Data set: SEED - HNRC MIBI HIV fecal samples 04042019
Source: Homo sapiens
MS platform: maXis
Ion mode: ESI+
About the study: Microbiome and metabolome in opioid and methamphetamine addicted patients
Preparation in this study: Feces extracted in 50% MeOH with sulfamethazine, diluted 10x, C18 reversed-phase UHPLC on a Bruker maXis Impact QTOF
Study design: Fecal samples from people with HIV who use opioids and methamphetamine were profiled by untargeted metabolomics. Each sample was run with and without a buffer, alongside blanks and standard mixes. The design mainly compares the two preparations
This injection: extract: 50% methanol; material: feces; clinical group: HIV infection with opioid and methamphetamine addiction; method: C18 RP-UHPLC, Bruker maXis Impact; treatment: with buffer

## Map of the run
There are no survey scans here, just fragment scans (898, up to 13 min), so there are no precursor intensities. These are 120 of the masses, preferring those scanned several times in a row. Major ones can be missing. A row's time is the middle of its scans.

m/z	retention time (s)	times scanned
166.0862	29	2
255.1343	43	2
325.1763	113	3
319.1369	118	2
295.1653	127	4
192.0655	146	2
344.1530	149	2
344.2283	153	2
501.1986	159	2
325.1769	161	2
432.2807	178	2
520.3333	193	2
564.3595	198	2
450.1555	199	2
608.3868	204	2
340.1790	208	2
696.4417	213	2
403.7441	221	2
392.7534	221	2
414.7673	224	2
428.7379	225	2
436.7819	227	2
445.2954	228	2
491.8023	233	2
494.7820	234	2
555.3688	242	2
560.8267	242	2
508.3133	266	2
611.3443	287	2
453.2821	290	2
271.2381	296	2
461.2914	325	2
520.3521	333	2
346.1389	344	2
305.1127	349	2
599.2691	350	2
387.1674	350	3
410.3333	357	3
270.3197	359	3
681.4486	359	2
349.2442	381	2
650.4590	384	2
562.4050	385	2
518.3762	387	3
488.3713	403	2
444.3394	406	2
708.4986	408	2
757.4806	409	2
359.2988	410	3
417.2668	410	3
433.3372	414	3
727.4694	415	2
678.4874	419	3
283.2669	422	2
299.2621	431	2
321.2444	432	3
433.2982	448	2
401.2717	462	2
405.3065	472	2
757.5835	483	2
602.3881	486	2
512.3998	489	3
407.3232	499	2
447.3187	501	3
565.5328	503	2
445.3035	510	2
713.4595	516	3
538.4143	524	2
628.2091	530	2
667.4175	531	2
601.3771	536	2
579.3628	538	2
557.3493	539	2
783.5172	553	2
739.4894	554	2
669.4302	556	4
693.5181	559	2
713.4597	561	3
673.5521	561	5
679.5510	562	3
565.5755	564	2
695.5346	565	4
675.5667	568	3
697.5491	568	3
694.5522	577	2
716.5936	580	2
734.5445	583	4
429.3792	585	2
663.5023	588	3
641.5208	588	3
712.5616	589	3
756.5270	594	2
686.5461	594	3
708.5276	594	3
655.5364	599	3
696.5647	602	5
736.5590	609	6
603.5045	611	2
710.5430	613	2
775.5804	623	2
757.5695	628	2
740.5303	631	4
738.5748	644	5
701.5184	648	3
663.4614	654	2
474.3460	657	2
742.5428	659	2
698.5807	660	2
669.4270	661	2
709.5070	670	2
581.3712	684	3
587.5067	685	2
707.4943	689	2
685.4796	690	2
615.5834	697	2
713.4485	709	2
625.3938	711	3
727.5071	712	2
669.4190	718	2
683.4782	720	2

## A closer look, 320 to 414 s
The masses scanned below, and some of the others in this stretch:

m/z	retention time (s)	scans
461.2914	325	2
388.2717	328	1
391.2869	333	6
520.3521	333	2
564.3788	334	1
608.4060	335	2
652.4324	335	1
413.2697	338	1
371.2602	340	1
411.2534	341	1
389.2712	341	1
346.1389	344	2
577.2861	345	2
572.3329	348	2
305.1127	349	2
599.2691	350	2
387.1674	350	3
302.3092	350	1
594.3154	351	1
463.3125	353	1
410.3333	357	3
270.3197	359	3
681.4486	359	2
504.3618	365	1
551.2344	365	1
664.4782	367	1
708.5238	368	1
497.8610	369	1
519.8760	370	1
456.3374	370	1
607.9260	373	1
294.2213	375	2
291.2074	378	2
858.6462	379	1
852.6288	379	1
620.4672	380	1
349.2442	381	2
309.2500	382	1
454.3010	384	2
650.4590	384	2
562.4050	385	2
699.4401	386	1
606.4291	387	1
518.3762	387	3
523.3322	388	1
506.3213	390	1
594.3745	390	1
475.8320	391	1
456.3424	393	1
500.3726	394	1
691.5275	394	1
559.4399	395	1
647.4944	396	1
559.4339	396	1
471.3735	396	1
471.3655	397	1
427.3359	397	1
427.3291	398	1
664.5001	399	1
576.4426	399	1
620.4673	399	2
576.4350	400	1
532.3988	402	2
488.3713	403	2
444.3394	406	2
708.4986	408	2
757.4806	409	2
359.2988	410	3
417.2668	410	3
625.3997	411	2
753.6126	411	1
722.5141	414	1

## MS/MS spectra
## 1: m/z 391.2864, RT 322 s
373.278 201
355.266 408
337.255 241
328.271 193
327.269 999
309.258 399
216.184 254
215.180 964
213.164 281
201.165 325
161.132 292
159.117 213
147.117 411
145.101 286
C24H39O4+; most likely C24H38O4 as [M+H]+. No structure assigned. Likely class: Steroids and steroid derivatives.
Peak assignments: m/z 373.278 C24H37O3+ (loss of H2O); m/z 355.266 C24H35O2+ (loss of 2 H2O); m/z 337.255 C24H33O+ (loss of 3 H2O); m/z 327.269 C23H35O+ (loss of CH2O2 + H2O); m/z 309.258 C23H33+; m/z 215.180 C16H23+; m/z 213.164 C16H21+; m/z 201.165 C15H21+; m/z 161.132 C12H17+; m/z 159.117 C12H15+; m/z 147.117 C11H15+; m/z 145.101 C11H13+

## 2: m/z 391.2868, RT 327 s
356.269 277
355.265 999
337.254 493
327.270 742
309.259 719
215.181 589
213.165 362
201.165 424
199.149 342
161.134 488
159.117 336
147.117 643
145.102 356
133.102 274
C24H39O4+; most likely C24H38O4 as [M+H]+. No structure assigned. This scan alone may not settle the call.
Peak assignments: m/z 355.265 C24H35O2+ (loss of 2 H2O); m/z 337.254 C24H33O+ (loss of 3 H2O); m/z 327.270 C23H35O+ (loss of CH2O2 + H2O); m/z 309.259 C23H33+; m/z 215.181 C16H23+; m/z 213.165 C16H21+; m/z 201.165 C15H21+; m/z 199.149 C15H19+; m/z 161.134 C12H17+; m/z 159.117 C12H15+; m/z 147.117 C11H15+; m/z 145.102 C11H13+; m/z 133.102 C10H13+
Possible structures for C24H38O4 [M+H]+ (probability): 0.28 Apocholic acid, CC(CCC(=O)O)C1CCC2=C3CCC4CC(O)CCC4(C)C3CC(O)C21C; 0.06 CC(CCC(=O)O)C1CCC2C3CCC4CCCCC4(C)C3C(=O)C(O)C12C; 0.04 3beta-Hydroxy-11-oxo-5beta-cholan-24-oic Acid, CC(CCC(=O)O)C1CCC2C3CCC4CC(O)CCC4(C)C3C(=O)CC12C; 0.03 3a,7k-chenodeoxy-cholic-acid, CC(CCC(=O)O)C1CCC2C3C(=O)CC4CC(O)CCC4(C)C3CCC12C; 0.59 other

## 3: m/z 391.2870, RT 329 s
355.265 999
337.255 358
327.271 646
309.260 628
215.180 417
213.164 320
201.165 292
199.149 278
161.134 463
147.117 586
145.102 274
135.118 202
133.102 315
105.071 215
C24H39O4+; most likely C24H38O4 as [M+H]+. No structure assigned. This scan alone may not settle the call.
Peak assignments: m/z 355.265 C24H35O2+ (loss of 2 H2O); m/z 337.255 C24H33O+ (loss of 3 H2O); m/z 327.271 C23H35O+ (loss of CH2O2 + H2O); m/z 309.260 C23H33+; m/z 215.180 C16H23+; m/z 213.164 C16H21+; m/z 201.165 C15H21+; m/z 199.149 C15H19+; m/z 161.134 C12H17+; m/z 147.117 C11H15+; m/z 145.102 C11H13+; m/z 135.118 C10H15+; m/z 133.102 C10H13+; m/z 105.071 C8H9+

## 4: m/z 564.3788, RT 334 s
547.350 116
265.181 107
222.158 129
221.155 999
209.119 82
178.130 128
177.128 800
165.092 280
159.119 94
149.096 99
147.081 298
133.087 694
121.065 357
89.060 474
C28H54NO10+; most likely C28H50O10 as [M+NH4]+. No structure assigned. This scan alone may not settle the call.
Peak assignments: m/z 547.350 C28H51O10+ (loss of NH3); m/z 265.181 C16H25O3+; m/z 221.155 C14H21O2+; m/z 209.119 C12H17O3+; m/z 177.128 C12H17O+; m/z 165.092 C10H13O2+; m/z 159.119 C12H15+; m/z 149.096 C10H13O+; m/z 147.081 C10H11O+; m/z 133.087 C6H13O3+; m/z 121.065 C8H9O+; m/z 89.060 C4H9O2+
Possible structures for C28H50O10 [M+NH4]+ (probability): 0.16 CC(C)(C)c1ccc(OCCOCCOCCOCCOCCOCCOCCOCCOCCO)cc1 (in silico); 0.84 other

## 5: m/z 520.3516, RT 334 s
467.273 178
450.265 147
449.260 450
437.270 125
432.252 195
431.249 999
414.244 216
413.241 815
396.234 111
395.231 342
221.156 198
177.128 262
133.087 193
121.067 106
Tentative composition C26H50NO9+.
Peak assignments: m/z 437.270 C21H41O9+ (loss of C5H9N); m/z 395.231 C18H35O9+; m/z 221.156 C14H21O2+; m/z 177.128 C12H17O+; m/z 133.087 C6H13O3+; m/z 121.067 C8H9O+

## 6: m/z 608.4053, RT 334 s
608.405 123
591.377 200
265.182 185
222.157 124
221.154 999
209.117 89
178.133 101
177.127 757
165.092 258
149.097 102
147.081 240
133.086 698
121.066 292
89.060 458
C30H58NO11+; most likely C30H54O11 as [M+NH4]+. No structure assigned. Likely class: Benzene and substituted derivatives. This scan alone may not settle the call.
Peak assignments: m/z 608.405 precursor; m/z 591.377 C30H55O11+ (loss of NH3); m/z 265.182 C16H25O3+; m/z 221.154 C14H21O2+; m/z 209.117 C12H17O3+; m/z 177.127 C12H17O+; m/z 165.092 C10H13O2+; m/z 149.097 C10H13O+; m/z 147.081 C10H11O+; m/z 133.086 C6H13O3+; m/z 121.066 C8H9O+; m/z 89.060 C4H9O2+
Possible structures for C30H54O11 [M+NH4]+ (probability): 0.18 CC(C)(C)c1ccc(OCCOCCOCCOCCOCCOCCOCCOCCOCCOCCO)cc1 (in silico); 0.05 CCCCc1ccc(OCCOCCOCCOCCOCCOCCOCCOCCOCCOCCO)cc1; 0.77 other

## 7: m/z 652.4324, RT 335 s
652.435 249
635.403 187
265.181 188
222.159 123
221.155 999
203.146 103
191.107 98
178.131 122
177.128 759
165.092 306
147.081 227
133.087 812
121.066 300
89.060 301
C32H62NO12+; most likely C32H58O12 as [M+NH4]+. No structure assigned. Likely class: Benzene and substituted derivatives.
Peak assignments: m/z 652.435 precursor; m/z 635.403 C32H59O12+ (loss of NH3); m/z 265.181 C16H25O3+; m/z 221.155 C14H21O2+; m/z 191.107 C12H15O2+; m/z 177.128 C12H17O+; m/z 165.092 C10H13O2+; m/z 147.081 C10H11O+; m/z 133.087 C6H13O3+; m/z 121.066 C8H9O+; m/z 89.060 C4H9O2+
Possible structures for C32H58O12 [M+NH4]+ (probability): 0.22 CC(C)(C)c1ccc(OCCOCCOCCOCCOCCOCCOCCOCCOCCOCCOCCO)cc1 (in silico); 0.78 other

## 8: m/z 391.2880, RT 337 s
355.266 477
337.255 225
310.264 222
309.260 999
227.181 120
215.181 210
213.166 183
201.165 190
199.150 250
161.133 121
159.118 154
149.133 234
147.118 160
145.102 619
[M+H]+ of C24H38O4; best candidate, uncertain: 12-Ketolithocholic acid, CC(CCC(=O)O)C1CCC2C3CCC4CC(O)CCC4(C)C3CC(=O)C12C. Likely class: Steroids and steroid derivatives.
Peak assignments: m/z 355.266 C24H35O2+ (loss of 2 H2O); m/z 337.255 C24H33O+ (loss of 3 H2O); m/z 309.260 C23H33+; m/z 227.181 C17H23+; m/z 215.181 C16H23+; m/z 213.166 C16H21+; m/z 201.165 C15H21+; m/z 199.150 C15H19+; m/z 161.133 C12H17+; m/z 159.118 C12H15+; m/z 149.133 C11H17+; m/z 147.118 C11H15+; m/z 145.102 C11H13+
Possible structures for C24H38O4 [M+H]+ (probability): 0.56 12-Ketolithocholic acid, CC(CCC(=O)O)C1CCC2C3CCC4CC(O)CCC4(C)C3CC(=O)C12C; 0.05 CC(CC(O)C(=O)O)C1CCC2C3CCC4CCCCC4(C)C3CC(=O)C12C; 0.04 7beta-Hydroxy-12-oxo-5beta-cholan-24-oic Acid, CC(CCC(=O)O)C1CCC2C3C(O)CC4CCCCC4(C)C3CC(=O)C12C; 0.35 other

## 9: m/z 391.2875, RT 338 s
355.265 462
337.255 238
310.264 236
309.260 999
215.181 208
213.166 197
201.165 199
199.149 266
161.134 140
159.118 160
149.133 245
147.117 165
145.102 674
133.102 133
C24H39O4+; most likely C24H38O4 as [M+H]+. No structure assigned. Likely class: Steroids and steroid derivatives. This scan alone may not settle the call.
Peak assignments: m/z 355.265 C24H35O2+ (loss of 2 H2O); m/z 337.255 C24H33O+ (loss of 3 H2O); m/z 309.260 C23H33+; m/z 215.181 C16H23+; m/z 213.166 C16H21+; m/z 201.165 C15H21+; m/z 199.149 C15H19+; m/z 161.134 C12H17+; m/z 159.118 C12H15+; m/z 149.133 C11H17+; m/z 147.117 C11H15+; m/z 145.102 C11H13+; m/z 133.102 C10H13+

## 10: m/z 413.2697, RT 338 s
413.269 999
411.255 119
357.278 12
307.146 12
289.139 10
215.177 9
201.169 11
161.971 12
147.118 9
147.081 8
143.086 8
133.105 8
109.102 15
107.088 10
Composition C24H38NaO4+; not identified further. Another ion of the same compound would help confirm this.

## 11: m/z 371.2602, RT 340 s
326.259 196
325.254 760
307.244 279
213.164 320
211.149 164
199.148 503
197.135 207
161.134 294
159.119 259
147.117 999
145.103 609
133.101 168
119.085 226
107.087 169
Composition C24H35O3+; not identified further. Likely class: Steroids and steroid derivatives. This scan alone may not settle the call.
Peak assignments: m/z 325.254 C23H33O+ (loss of CH2O2); m/z 307.244 C23H31+ (loss of CH2O2 + H2O); m/z 213.164 C16H21+; m/z 211.149 C16H19+; m/z 199.148 C15H19+; m/z 197.135 C15H17+; m/z 161.134 C12H17+; m/z 159.119 C12H15+; m/z 147.117 C11H15+; m/z 145.103 C11H13+; m/z 133.101 C10H13+; m/z 119.085 C9H11+; m/z 107.087 C8H11+

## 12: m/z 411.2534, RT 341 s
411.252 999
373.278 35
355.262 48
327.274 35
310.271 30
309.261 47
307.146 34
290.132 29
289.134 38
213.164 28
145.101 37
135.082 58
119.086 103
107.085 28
Tentative composition C24H36NaO4+. This scan alone may not settle the call.
Peak assignments: m/z 411.252 precursor; m/z 309.261 C23H33+; m/z 135.082 C9H11O+; m/z 119.086 C9H11+; m/z 107.085 C8H11+

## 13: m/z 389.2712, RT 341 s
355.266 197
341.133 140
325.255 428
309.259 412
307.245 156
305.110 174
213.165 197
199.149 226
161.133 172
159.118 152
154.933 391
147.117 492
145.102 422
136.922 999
Tentative composition C24H37O4+. This scan alone may not settle the call.
Peak assignments: m/z 325.255 C23H33O+ (loss of CH2O2 + H2O); m/z 309.259 C23H33+ (loss of CH4O4); m/z 307.245 C23H31+; m/z 213.165 C16H21+; m/z 199.149 C15H19+; m/z 161.133 C12H17+; m/z 159.118 C12H15+; m/z 147.117 C11H15+; m/z 145.102 C11H13+

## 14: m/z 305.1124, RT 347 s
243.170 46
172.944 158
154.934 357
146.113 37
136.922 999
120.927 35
Tentative composition C18H18NaO3+. Another ion of the same compound would help confirm this. Much of the strong signal is not assigned to this ion.

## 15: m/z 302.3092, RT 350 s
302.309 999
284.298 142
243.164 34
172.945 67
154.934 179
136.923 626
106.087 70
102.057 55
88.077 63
Tentative composition C18H40NO2+. This scan alone may not settle the call.

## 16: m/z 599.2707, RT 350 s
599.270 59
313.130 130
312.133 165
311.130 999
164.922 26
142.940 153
Tentative composition C34H37N4O6+. What was isolated is the M+2 isotope of that ion.

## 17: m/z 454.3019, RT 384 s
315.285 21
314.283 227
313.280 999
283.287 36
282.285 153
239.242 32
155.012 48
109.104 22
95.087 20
Tentative composition C22H42N2NaO6+. What was isolated is the M+1 isotope of that ion.

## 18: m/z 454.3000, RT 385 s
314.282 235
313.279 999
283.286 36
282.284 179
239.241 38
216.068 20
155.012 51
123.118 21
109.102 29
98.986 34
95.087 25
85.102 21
Composition C21H45NO7P+; not identified further. Much of the strong signal is not assigned to this ion.

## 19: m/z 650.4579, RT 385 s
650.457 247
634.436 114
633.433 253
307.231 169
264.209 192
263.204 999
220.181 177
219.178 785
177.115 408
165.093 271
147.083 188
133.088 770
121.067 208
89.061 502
Composition C33H64NO11+; not identified further. Likely class: Benzene and substituted derivatives.
Peak assignments: m/z 263.204 C17H27O2+; m/z 133.088 C6H13O3+; m/z 121.067 C8H9O+; m/z 89.061 C4H9O2+

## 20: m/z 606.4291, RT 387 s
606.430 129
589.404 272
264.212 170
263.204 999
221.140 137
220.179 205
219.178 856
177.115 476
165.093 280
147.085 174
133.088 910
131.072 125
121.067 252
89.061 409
Composition C31H60NO10+; not identified further. This scan alone may not settle the call.
Peak assignments: m/z 263.204 C17H27O2+; m/z 221.140 C10H21O5+; m/z 165.093 C10H13O2+; m/z 133.088 C6H13O3+; m/z 131.072 C6H11O3+; m/z 121.067 C8H9O+; m/z 89.061 C4H9O2+

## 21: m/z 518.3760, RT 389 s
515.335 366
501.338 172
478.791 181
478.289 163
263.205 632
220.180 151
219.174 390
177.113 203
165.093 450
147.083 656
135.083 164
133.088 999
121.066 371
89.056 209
Composition C27H52NO8+; not identified further. Much of the strong signal is not assigned to this ion.

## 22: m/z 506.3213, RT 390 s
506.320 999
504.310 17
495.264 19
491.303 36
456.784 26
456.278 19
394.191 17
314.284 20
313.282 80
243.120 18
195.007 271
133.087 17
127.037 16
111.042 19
C30H45NNaO4+; most likely C30H45NO4 as [M+Na]+. No structure assigned. Another ion of the same compound would help confirm this.
Peak assignments: m/z 506.320 precursor; m/z 127.037 C4H8NaO3+; m/z 111.042 C4H8NaO2+

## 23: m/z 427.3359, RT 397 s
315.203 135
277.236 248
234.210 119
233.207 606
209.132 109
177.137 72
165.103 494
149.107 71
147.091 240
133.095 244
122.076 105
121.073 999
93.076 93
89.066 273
Tentative composition C27H43N2O2+. This scan alone may not settle the call. Much of the strong signal is not assigned to this ion.

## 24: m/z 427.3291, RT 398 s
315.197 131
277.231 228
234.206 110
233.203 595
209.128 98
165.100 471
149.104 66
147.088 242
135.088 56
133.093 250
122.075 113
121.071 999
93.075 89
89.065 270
Tentative composition C27H43N2O2+. This scan alone may not settle the call. Much of the strong signal is not assigned to this ion.

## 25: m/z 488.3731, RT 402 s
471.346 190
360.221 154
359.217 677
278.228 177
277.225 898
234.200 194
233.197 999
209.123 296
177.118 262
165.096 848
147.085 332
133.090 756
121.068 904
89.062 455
Tentative composition C30H50NO4+. Another ion of the same compound would help confirm this. Much of the strong signal is not assigned to this ion.

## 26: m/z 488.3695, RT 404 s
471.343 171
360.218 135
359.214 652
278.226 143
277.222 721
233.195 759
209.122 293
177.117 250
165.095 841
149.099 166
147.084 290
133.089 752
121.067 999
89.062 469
Tentative composition C30H50NO4+. Another ion of the same compound would help confirm this. Much of the strong signal is not assigned to this ion.

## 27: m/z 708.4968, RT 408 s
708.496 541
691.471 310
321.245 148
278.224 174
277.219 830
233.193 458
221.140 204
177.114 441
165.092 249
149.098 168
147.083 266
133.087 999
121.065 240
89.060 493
Tentative composition C36H70NO12+. This scan alone may not settle the call.
Peak assignments: m/z 708.496 precursor; m/z 691.471 C36H67O12+ (loss of NH3); m/z 277.219 C18H29O2+; m/z 233.193 C16H25O+; m/z 221.140 C10H21O5+; m/z 177.114 C8H17O4+; m/z 165.092 C10H13O2+; m/z 149.098 C10H13O+; m/z 133.087 C6H13O3+; m/z 121.065 C8H9O+; m/z 89.060 C4H9O2+
Possible structures for C36H66O12 [M+NH4]+ (probability): 0.32 Octoxynol-11, CC(C)(C)CC(C)(C)c1ccc(OCCOCCOCCOCCOCCOCCOCCOCCOCCOCCOCCO)cc1; 0.07 CCCCCCCCc1ccc(OCCOCCOCCOCCOCCOCCOCCOCCOCCOCCOCCO)cc1; 0.61 other

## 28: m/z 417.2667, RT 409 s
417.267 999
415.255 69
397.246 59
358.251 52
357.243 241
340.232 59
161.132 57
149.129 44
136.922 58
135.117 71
Tentative composition C22H41O5S+. Another ion of the same compound would help confirm this.
Peak assignments: m/z 417.267 precursor; m/z 357.243 C20H37O3S+ (loss of C2H4O2); m/z 161.132 C12H17+; m/z 135.117 C10H15+

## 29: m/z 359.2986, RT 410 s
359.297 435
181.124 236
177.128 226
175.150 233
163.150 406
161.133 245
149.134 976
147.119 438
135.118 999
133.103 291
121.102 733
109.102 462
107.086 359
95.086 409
[M+H-H2O]+ of C24H40O3; best candidate, uncertain: Lithocholic acid, CC(CCC(=O)O)C1CCC2C3CCC4CC(O)CCC4(C)C3CCC12C. Likely class: Steroids and steroid derivatives.
Peak assignments: m/z 359.297 precursor; m/z 181.124 C11H17O2+; m/z 177.128 C12H17O+; m/z 175.150 C13H19+; m/z 161.133 C12H17+; m/z 149.134 C11H17+; m/z 135.118 C10H15+; m/z 133.103 C10H13+; m/z 121.102 C9H13+; m/z 109.102 C8H13+; m/z 107.086 C8H11+; m/z 95.086 C7H11+
Possible structures for C24H40O3 [M+H-H2O]+ (probability): 0.59 Lithocholic acid, CC(CCC(=O)O)C1CCC2C3CCC4CC(O)CCC4(C)C3CCC12C; 0.04 CC(CCC(=O)O)C1CCC2C3CCC4CCCC(O)C4(C)C3CCC12C; 0.03 7alpha-Hydroxy-5beta-cholan-24-oic Acid, CC(CCC(=O)O)C1CCC2C3C(O)CC4CCCCC4(C)C3CCC12C; 0.34 other

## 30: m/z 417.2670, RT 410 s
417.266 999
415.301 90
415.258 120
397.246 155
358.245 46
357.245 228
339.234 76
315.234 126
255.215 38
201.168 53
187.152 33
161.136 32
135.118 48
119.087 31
Tentative composition C22H41O5S+. Another ion of the same compound would help confirm this.
Peak assignments: m/z 417.266 precursor; m/z 357.245 C20H37O3S+ (loss of C2H4O2); m/z 339.234 C20H35O2S+ (loss of C2H6O3); m/z 255.215 C16H31S+; m/z 201.168 C12H25S+; m/z 187.152 C11H23S+; m/z 161.136 C9H21S+; m/z 135.118 C10H15+

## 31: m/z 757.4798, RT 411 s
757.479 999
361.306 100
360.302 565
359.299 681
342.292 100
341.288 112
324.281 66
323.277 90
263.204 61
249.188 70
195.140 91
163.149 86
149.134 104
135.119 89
C38H70NaO13+; most likely C38H70O13 as [M+Na]+. No structure assigned. Another ion of the same compound would help confirm this.
Peak assignments: m/z 757.479 precursor; m/z 359.299 C24H39O2+; m/z 341.288 C24H37O+; m/z 323.277 C24H35+; m/z 263.204 C17H27O2+; m/z 249.188 C16H25O2+; m/z 195.140 C12H19O2+; m/z 163.149 C12H19+; m/z 149.134 C11H17+; m/z 135.119 C10H15+

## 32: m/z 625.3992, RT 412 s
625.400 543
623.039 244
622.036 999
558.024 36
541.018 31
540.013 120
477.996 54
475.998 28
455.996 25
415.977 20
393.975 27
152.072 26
Tentative composition C32H58NaO10+. Another ion of the same compound would help confirm this. Much of the strong signal is not assigned to this ion.

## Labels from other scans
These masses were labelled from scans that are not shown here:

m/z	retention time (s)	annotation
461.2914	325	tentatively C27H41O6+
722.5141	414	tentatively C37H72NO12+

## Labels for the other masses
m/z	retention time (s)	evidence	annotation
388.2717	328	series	likely an ethoxylated polymer, in a series with steps of C2H4O
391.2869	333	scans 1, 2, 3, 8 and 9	tentatively 12-Ketolithocholic acid, C24H38O4 [M+H]+
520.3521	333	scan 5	tentatively C26H50NO9+, in a PEG-type series, so probably a contaminant
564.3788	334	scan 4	probably C28H50O10 [M+NH4]+, in a PEG-type series, so probably a contaminant
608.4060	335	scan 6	probably C30H54O11 [M+NH4]+, in a PEG-type series, so probably a contaminant
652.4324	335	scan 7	probably C32H58O12 [M+NH4]+, in a PEG-type series, so probably a contaminant
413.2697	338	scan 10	probably C24H38NaO4+
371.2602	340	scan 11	probably C24H35O3+
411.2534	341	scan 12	tentatively C24H36NaO4+
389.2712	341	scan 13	tentatively C24H37O4+
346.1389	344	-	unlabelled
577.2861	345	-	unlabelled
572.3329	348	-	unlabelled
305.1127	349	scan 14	tentatively C18H18NaO3+ (the spectrum may be mixed)
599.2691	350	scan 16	perhaps an isotope peak of C34H37N4O6+
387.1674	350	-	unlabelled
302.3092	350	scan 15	tentatively C18H40NO2+
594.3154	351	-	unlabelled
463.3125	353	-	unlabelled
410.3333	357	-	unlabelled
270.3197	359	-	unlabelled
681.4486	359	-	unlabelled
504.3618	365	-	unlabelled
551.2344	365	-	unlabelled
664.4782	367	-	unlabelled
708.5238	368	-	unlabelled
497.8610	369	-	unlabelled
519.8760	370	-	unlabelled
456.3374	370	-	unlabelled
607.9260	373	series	likely an ethoxylated polymer, in a series with steps of C2H4O
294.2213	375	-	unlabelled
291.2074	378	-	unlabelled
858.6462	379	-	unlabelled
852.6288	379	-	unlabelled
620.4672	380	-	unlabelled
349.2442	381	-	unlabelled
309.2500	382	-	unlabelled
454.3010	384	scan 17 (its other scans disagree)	perhaps an isotope peak of C22H42N2NaO6+
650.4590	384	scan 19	C33H64NO11+
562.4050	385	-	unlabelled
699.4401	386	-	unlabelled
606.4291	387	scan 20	probably C31H60NO10+
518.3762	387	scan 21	probably C27H52NO8+ (the spectrum may be mixed)
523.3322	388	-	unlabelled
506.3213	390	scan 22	probably C30H45NO4 [M+Na]+
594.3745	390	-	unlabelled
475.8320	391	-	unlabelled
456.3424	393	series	likely an ethoxylated polymer, in a series with steps of C2H4O
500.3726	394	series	likely an ethoxylated polymer, in a series with steps of C2H4O
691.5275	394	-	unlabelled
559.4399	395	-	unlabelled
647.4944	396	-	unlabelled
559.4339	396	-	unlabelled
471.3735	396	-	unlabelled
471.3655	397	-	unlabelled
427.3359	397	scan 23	tentatively C27H43N2O2+ (the spectrum may be mixed)
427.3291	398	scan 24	tentatively C27H43N2O2+ (the spectrum may be mixed)
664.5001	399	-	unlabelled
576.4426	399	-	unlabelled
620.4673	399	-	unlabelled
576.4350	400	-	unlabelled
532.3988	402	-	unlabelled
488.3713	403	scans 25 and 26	tentatively C30H50NO4+ (the spectrum may be mixed)
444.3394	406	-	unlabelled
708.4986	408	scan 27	tentatively C36H70NO12+
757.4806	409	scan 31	probably C38H70O13 [M+Na]+
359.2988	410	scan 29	tentatively Lithocholic acid, C24H40O3 [M+H-H2O]+
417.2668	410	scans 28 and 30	tentatively C22H41O5S+
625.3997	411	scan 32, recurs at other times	tentatively C32H58NaO10+ (the spectrum may be mixed) (perhaps background, or a peak's tail)
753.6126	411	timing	probably [2M+H]+ of the molecule that gives 359.2988 (tentatively Lithocholic acid)

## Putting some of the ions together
- At 410 s, 2 masses probably come from one molecule, tentatively Lithocholic acid (C24H40O3): 359.2988 [M+H-H2O]+ and 753.6126 [2M+H]+.